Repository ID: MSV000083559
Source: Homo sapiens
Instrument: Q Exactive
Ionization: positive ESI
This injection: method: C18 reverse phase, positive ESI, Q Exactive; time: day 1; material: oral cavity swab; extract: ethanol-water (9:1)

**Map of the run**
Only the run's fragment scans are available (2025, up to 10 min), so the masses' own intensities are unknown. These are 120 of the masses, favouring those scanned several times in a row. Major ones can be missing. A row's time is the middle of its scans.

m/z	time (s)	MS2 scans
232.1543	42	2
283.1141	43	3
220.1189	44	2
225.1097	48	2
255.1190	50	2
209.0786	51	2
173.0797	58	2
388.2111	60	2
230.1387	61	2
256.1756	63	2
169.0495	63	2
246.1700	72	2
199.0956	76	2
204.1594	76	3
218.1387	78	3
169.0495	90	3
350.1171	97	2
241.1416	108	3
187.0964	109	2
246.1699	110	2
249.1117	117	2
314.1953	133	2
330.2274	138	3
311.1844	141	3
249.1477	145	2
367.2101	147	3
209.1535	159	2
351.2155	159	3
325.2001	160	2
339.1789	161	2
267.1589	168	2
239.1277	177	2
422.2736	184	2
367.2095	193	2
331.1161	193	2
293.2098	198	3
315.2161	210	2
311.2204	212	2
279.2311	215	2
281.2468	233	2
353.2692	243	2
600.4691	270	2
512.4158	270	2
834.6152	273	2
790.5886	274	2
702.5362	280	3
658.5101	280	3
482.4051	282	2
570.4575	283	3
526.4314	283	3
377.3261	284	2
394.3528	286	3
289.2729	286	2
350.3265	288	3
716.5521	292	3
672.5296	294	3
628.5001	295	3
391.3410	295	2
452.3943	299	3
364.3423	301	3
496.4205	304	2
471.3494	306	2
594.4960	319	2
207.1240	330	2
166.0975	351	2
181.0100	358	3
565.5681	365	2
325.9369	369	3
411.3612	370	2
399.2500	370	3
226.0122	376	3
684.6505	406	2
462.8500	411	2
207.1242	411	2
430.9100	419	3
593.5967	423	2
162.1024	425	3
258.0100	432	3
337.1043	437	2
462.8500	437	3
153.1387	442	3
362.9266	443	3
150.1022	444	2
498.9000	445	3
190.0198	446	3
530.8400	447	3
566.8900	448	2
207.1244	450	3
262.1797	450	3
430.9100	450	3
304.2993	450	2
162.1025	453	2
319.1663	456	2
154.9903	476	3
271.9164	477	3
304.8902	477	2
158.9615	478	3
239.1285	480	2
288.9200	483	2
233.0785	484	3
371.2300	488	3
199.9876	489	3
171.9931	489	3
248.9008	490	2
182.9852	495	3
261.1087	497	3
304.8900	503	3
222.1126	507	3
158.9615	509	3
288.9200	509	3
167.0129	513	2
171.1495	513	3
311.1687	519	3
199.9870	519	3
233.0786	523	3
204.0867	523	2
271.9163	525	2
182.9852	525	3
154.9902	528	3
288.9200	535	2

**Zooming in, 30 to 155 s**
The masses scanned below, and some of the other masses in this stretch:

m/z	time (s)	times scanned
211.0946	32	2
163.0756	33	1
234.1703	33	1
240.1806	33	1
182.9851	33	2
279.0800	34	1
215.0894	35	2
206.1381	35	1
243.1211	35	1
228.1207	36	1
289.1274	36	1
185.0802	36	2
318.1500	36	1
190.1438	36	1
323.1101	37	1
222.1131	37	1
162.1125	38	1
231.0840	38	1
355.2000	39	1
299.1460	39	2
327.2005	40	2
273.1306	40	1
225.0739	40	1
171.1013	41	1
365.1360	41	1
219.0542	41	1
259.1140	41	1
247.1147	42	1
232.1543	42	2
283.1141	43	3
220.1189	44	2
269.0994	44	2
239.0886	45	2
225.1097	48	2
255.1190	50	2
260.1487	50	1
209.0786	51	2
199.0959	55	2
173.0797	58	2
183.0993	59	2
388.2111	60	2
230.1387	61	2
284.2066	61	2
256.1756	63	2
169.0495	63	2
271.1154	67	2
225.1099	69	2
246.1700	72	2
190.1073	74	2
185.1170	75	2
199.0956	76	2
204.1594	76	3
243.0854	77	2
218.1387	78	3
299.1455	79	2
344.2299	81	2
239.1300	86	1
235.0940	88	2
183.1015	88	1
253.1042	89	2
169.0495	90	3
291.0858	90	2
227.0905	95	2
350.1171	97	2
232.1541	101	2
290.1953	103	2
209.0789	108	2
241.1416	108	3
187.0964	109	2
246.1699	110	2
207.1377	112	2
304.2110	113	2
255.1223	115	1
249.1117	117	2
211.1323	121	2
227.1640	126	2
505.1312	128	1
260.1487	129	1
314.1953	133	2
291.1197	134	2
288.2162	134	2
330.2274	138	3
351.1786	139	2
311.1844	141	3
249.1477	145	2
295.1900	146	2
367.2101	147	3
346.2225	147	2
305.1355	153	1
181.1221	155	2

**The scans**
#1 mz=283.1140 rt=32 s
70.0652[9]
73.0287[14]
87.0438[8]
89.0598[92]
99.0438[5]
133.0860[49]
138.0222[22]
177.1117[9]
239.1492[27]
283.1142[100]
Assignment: Best ion formula, uncertain: C12H20NaO6+.
Peak assignments: 73.0287 = C3H5O2+; 87.0438 = C4H7O2+; 89.0598 = C4H9O2+; 99.0438 = C5H7O2+; 133.0860 = C6H13O3+; 177.1117 = C8H17O4+; 283.1142 = C12H20NaO6+ (precursor)

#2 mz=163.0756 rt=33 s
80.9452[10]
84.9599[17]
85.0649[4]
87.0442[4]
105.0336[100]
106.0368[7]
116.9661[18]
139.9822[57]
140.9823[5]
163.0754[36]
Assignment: Ion formula C10H11O2+; adduct and structure open. Possibly formed in the source.

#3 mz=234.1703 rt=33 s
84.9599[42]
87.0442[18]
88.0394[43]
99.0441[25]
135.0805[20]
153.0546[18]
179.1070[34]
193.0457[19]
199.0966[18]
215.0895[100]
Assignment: Best ion formula, uncertain: C11H24NO4+.

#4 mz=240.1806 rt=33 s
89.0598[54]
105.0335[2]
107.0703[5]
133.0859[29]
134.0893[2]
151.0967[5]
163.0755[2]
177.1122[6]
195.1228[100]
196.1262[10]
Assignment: Likely 3,6,9,12-Tetraoxatetradecan-1-ol, CCOCCOCCOCCOCCO (C10H22O5, [M+NH4]+). Class: Organooxygen compounds.
Structure candidates for C10H22O5 [M+NH4]+, most likely first: 3,6,9,12-Tetraoxatetradecan-1-ol, CCOCCOCCOCCOCCO: 0.73; none of these: 0.27
Peak assignments: 89.0598 = C4H9O2+; 107.0703 = C4H11O3+ (*OCCOCCO); 151.0967 = C6H15O4+ (*OCCOCCOCCO); 177.1122 = C8H17O4+; 195.1228 = C8H19O5+ loss of C2H7N

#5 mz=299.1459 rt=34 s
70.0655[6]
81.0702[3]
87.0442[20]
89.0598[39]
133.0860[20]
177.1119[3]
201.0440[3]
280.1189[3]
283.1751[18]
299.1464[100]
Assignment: Low-mass fragments fit 133.0860 C6H13O3+, 89.0598 C4H9O2+, 87.0442 C4H7O2+, 81.0702 C6H9+, 70.0655 C4H8N+. Commonly read as 133.0860 (polyethylene glycol unit), 89.0598 (polyethylene glycol unit), 70.0655 (proline immonium), though other structures fit.

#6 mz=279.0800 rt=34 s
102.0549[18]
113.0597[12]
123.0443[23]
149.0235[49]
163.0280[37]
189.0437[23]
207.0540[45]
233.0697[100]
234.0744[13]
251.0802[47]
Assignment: Best ion formula, uncertain: C13H15N2O3S+. The call may need more than this one scan.

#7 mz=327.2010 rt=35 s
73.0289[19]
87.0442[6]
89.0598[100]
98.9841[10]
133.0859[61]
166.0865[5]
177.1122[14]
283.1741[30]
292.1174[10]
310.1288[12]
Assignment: Tentatively heptaethylene glycol, OCCOCCOCCOCCOCCOCCOCCO (C14H30O8, [M+H]+).
Structure candidates for C14H30O8 [M+H]+, most likely first: heptaethylene glycol, OCCOCCOCCOCCOCCOCCOCCO: 0.58; none of these: 0.42
Peak assignments: 73.0289 = C3H5O2+; 87.0442 = C4H7O2+; 89.0598 = C4H9O2+; 133.0859 = C6H13O3+; 177.1122 = C8H17O4+; 283.1741 = C12H27O7+ loss of C2H4O

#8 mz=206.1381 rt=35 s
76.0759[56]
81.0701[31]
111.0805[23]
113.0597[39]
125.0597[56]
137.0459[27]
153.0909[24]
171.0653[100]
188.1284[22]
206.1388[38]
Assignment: Ion formula C9H20NO4+; adduct and structure open.
Peak assignments: 76.0759 = C3H10NO+; 81.0701 = C6H9+; 111.0805 = C7H11O+; 113.0597 = C6H9O2+; 125.0597 = C7H9O2+; 153.0909 = C9H13O2+ loss of 2 H2O + NH3; 188.1284 = C9H18NO3+ loss of H2O; 206.1388 = C9H20NO4+ (precursor)

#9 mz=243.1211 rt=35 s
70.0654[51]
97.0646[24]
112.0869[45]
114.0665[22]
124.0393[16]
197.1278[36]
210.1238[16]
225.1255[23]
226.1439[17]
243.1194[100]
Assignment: Low-mass fragments fit 112.0869 C5H10N3+, 70.0654 C4H8N+. Commonly read as 70.0654 (proline immonium), though other structures fit.

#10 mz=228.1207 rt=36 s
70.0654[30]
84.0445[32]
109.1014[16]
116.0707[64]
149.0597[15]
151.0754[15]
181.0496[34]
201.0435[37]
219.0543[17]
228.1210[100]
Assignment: Best ion formula, uncertain: C9H19NNaO4+. A better scan would help confirm this.
Peak assignments: 70.0654 = C4H8N+; 84.0445 = C4H6NO+; 109.1014 = C8H13+; 116.0707 = C5H10NO2+; 151.0754 = C9H11O2+; 228.1210 = C9H19NNaO4+ (precursor)

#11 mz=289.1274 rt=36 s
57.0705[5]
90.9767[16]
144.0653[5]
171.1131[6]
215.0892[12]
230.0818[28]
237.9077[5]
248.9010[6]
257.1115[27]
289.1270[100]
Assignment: Low-mass fragments fit 171.1131 C8H15N2O2+, 144.0653 C6H10NO3+, 57.0705 C4H9+.

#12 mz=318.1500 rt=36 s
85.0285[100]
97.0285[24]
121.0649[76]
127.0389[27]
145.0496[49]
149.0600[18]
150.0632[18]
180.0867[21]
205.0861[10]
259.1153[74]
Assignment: Low-mass fragments fit 127.0389 C6H7O3+, 121.0649 C8H9O+, 97.0285 C5H5O2+, 85.0285 C4H5O2+.

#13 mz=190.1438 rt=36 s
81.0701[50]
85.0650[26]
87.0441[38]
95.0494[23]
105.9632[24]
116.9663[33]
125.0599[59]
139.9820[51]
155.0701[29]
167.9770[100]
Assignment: Likely formula C9H16O3 ([M+NH4]+, ion C9H20NO3+). Much of the strong signal is not assigned to this ion.

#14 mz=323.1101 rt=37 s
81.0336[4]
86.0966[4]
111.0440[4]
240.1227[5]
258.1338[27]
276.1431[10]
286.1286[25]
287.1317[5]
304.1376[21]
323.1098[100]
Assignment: Low-mass fragments fit 111.0440 C6H7O2+, 86.0966 C5H12N+, 81.0336 C5H5O+.

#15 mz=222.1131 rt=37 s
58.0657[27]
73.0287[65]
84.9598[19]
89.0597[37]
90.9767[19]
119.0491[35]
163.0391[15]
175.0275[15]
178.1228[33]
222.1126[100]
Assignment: Best ion formula, uncertain: C12H16NO3+.
Peak assignments: 58.0657 = C3H8N+; 73.0287 = C3H5O2+; 119.0491 = C8H7O+; 163.0391 = C9H7O3+ loss of C3H9N; 178.1228 = C11H16NO+ loss of CO2; 222.1126 = C12H16NO3+ (precursor)

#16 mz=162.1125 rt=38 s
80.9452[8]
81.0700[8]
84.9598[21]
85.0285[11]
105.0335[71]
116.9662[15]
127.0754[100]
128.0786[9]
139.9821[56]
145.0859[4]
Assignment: Likely formula C7H12O3 ([M+NH4]+, ion C7H16NO3+). Much of the strong signal is not assigned to this ion.

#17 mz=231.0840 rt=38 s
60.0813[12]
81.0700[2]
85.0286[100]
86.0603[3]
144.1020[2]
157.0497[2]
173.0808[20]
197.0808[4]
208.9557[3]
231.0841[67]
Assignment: Likely formula C8H16O6 ([M+Na]+, ion C8H16NaO6+). A better scan would help confirm this.
Peak assignments: 85.0286 = C4H5O2+; 173.0808 = C8H13O4+; 231.0841 = C8H16NaO6+ (precursor)

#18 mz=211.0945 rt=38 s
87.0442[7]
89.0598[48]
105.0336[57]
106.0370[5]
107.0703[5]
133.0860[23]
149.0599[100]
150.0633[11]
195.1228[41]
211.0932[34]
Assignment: Best ion formula, uncertain: C9H16NaO4+. Another ion of the same compound would help confirm this.

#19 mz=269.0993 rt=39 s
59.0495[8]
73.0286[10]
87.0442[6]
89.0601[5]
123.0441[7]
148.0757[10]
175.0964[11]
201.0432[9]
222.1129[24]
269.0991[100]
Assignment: Best ion formula, uncertain: C11H18NaO6+. A better scan would help confirm this.

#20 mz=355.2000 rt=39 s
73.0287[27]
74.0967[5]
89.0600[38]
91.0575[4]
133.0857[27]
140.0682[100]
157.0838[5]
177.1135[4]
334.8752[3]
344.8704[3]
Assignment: Low-mass fragments fit 89.0600 C4H9O2+, 74.0967 C4H12N+, 73.0287 C3H5O2+. Commonly read as 89.0600 (polyethylene glycol unit), though other structures fit.

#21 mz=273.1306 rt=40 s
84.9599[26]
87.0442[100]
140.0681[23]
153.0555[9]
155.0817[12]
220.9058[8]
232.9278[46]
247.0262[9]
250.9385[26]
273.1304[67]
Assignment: Ion formula C11H22NaO6+; adduct and structure open. A better scan would help confirm this.

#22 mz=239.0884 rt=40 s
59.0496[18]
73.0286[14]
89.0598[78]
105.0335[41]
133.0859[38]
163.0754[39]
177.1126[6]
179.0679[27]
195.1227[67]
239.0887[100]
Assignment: Best ion formula, uncertain: C10H16NaO5+. A better scan would help confirm this.
Peak assignments: 59.0496 = C3H7O+; 73.0286 = C3H5O2+; 89.0598 = C4H9O2+; 105.0335 = C7H5O+; 133.0859 = C6H13O3+; 163.0754 = C10H11O2+; 179.0679 = C8H12NaO3+ loss of C2H4O2; 239.0887 = C10H16NaO5+ (precursor)

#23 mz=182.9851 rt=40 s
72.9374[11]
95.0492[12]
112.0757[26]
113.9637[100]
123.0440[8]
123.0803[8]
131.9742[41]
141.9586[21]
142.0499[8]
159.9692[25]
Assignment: Probably not a sample metabolite as such: iron adduct ion, FeC5H7N2O2+. A better scan would help confirm this.

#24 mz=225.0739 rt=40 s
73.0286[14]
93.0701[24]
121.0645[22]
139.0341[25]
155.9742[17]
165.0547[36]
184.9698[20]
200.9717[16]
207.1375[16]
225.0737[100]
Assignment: Low-mass fragments fit 93.0701 C7H9+, 73.0286 C3H5O2+.

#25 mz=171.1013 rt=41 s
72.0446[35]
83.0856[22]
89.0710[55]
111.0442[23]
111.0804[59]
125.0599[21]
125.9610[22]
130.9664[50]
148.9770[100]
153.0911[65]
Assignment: Likely formula C9H14O3 ([M+H]+, ion C9H15O3+).

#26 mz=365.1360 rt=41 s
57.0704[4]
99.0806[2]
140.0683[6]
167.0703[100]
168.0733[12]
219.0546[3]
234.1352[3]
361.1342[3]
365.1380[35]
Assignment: Best ion formula, uncertain: C20H22NaO5+. A better scan would help confirm this.
Peak assignments: 167.0703 = C9H11O3+; 365.1380 = C20H22NaO5+ (precursor)

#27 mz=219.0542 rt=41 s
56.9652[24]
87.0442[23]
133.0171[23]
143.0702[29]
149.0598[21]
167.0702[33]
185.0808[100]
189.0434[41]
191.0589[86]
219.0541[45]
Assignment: Probably not a sample metabolite as such: calcium adduct ion, CaC7H15O5+. A better scan would help confirm this.

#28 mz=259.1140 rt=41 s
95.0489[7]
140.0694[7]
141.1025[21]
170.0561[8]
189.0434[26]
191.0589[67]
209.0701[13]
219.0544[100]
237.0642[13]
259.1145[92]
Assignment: No confident match or formula.

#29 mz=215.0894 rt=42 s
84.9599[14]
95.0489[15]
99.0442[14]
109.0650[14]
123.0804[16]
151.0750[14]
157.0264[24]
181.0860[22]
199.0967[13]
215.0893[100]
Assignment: Unassigned.

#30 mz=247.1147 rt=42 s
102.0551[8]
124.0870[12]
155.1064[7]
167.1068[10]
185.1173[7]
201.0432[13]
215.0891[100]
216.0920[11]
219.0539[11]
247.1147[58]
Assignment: Best ion formula, uncertain: C9H20NaO6+. A better scan would help confirm this.
Peak assignments: 155.1064 = C9H15O2+; 215.0891 = C8H16NaO5+ loss of CH4O; 247.1147 = C9H20NaO6+ (precursor)

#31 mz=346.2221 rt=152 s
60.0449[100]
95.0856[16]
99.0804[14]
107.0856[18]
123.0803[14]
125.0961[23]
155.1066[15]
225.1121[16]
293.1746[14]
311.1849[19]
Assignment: Best ion formula, uncertain: C17H32NO6+. A better scan would help confirm this.
Peak assignments: 95.0856 = C7H11+; 99.0804 = C6H11O+; 107.0856 = C8H11+; 123.0803 = C8H11O+; 125.0961 = C8H13O+; 155.1066 = C9H15O2+; 293.1746 = C17H25O4+ loss of 2 H2O + NH3; 311.1849 = C17H27O5+ loss of H2O + NH3

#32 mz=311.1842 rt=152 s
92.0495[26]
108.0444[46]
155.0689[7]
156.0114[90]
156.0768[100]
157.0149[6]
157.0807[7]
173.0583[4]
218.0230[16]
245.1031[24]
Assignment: Best ion formula, uncertain: C17H27O5+. A better scan would help confirm this.

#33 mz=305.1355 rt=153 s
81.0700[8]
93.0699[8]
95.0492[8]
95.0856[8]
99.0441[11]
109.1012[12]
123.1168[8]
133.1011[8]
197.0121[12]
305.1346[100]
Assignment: Likely formula C15H22O5 ([M+Na]+, ion C15H22NaO5+).
Peak assignments: 81.0700 = C6H9+; 93.0699 = C7H9+; 95.0492 = C6H7O+; 95.0856 = C7H11+; 99.0441 = C5H7O2+; 109.1012 = C8H13+; 123.1168 = C9H15+; 133.1011 = C10H13+; 305.1346 = C15H22NaO5+ (precursor)

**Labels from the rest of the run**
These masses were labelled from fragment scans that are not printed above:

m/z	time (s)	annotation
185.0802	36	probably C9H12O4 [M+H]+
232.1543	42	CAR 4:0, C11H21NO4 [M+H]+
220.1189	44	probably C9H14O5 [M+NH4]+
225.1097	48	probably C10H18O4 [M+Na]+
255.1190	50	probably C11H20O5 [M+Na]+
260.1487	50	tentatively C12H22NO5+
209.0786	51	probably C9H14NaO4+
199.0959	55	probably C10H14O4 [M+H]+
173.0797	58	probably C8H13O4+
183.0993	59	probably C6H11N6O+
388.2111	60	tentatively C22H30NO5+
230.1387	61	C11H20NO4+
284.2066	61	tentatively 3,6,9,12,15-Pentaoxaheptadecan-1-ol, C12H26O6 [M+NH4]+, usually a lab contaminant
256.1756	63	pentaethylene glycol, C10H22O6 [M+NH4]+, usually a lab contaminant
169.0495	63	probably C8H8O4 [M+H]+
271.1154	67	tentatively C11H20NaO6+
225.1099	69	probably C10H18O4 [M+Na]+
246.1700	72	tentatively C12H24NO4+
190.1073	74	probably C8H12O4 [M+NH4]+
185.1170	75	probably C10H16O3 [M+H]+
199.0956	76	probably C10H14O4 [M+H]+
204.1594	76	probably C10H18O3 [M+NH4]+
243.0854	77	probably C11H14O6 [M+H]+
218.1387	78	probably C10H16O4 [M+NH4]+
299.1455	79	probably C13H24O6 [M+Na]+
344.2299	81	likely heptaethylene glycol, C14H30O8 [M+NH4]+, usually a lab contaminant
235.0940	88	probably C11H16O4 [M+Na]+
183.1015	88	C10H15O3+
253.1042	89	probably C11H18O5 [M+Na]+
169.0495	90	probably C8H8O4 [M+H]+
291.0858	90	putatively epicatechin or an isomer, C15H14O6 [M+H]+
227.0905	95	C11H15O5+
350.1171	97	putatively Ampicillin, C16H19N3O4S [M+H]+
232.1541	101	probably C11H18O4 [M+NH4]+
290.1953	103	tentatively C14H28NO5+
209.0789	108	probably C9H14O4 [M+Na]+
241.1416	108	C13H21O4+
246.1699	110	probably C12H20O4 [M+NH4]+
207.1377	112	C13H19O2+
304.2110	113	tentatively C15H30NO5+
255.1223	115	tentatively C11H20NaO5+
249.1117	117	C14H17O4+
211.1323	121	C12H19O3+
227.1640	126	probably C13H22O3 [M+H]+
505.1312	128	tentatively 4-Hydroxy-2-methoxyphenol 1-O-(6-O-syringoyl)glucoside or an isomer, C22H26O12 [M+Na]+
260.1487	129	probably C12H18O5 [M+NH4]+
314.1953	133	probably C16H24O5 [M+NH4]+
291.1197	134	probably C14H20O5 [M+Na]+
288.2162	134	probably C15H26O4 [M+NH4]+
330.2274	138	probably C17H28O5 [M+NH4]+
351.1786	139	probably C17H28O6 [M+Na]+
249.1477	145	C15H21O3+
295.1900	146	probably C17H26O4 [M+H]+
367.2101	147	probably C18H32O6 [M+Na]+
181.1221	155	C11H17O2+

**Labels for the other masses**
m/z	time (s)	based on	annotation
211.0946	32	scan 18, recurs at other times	tentatively C9H16NaO4+ (perhaps background, or a peak's tail)
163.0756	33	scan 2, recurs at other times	probably C10H11O2+ (perhaps background, or a peak's tail)
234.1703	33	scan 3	tentatively C11H24NO4+
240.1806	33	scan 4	likely 3,6,9,12-Tetraoxatetradecan-1-ol, C10H22O5 [M+NH4]+, usually a lab contaminant
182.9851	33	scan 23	probably an iron adduct ion
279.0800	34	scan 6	tentatively C13H15N2O3S+
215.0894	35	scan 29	unlabelled
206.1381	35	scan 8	C9H20NO4+
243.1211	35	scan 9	unlabelled
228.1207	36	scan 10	tentatively C9H19NNaO4+
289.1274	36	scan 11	unlabelled
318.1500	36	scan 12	unlabelled
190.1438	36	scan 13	probably C9H16O3 [M+NH4]+ (the spectrum may be mixed)
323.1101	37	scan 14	unlabelled
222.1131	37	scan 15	tentatively C12H16NO3+
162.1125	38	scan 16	probably C7H12O3 [M+NH4]+ (the spectrum may be mixed)
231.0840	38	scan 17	probably C8H16O6 [M+Na]+
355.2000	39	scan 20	unlabelled
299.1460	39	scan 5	unlabelled
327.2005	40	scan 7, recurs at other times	tentatively heptaethylene glycol, C14H30O8 [M+H]+, usually a lab contaminant (perhaps background, or a peak's tail)
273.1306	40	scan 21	probably C11H22NaO6+
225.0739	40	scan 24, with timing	probably [M+Na]+ of the molecule that gives 220.1189 (C9H14O5)
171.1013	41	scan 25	probably C9H14O3 [M+H]+
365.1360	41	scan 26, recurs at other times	tentatively C20H22NaO5+ (perhaps background, or a peak's tail)
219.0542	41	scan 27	probably a calcium adduct ion
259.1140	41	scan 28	unlabelled
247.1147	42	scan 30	tentatively C9H20NaO6+
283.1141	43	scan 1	tentatively C12H20NaO6+
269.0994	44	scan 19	tentatively C11H18NaO6+
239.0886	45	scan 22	tentatively C10H16NaO5+
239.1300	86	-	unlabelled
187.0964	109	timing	probably [M+H]+ of the molecule that gives 209.0789 (C9H14O4)
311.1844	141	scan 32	tentatively C17H27O5+
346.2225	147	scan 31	tentatively C17H32NO6+
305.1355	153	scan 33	probably C15H22O5 [M+Na]+

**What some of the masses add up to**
- At 44 s, 2 masses probably come from one molecule, C9H14O5: 220.1189 [M+NH4]+ and 225.0739 [M+Na]+.
- At 108 s, 2 masses probably come from one molecule, C9H14O4: 209.0789 [M+Na]+ and 187.0964 [M+H]+.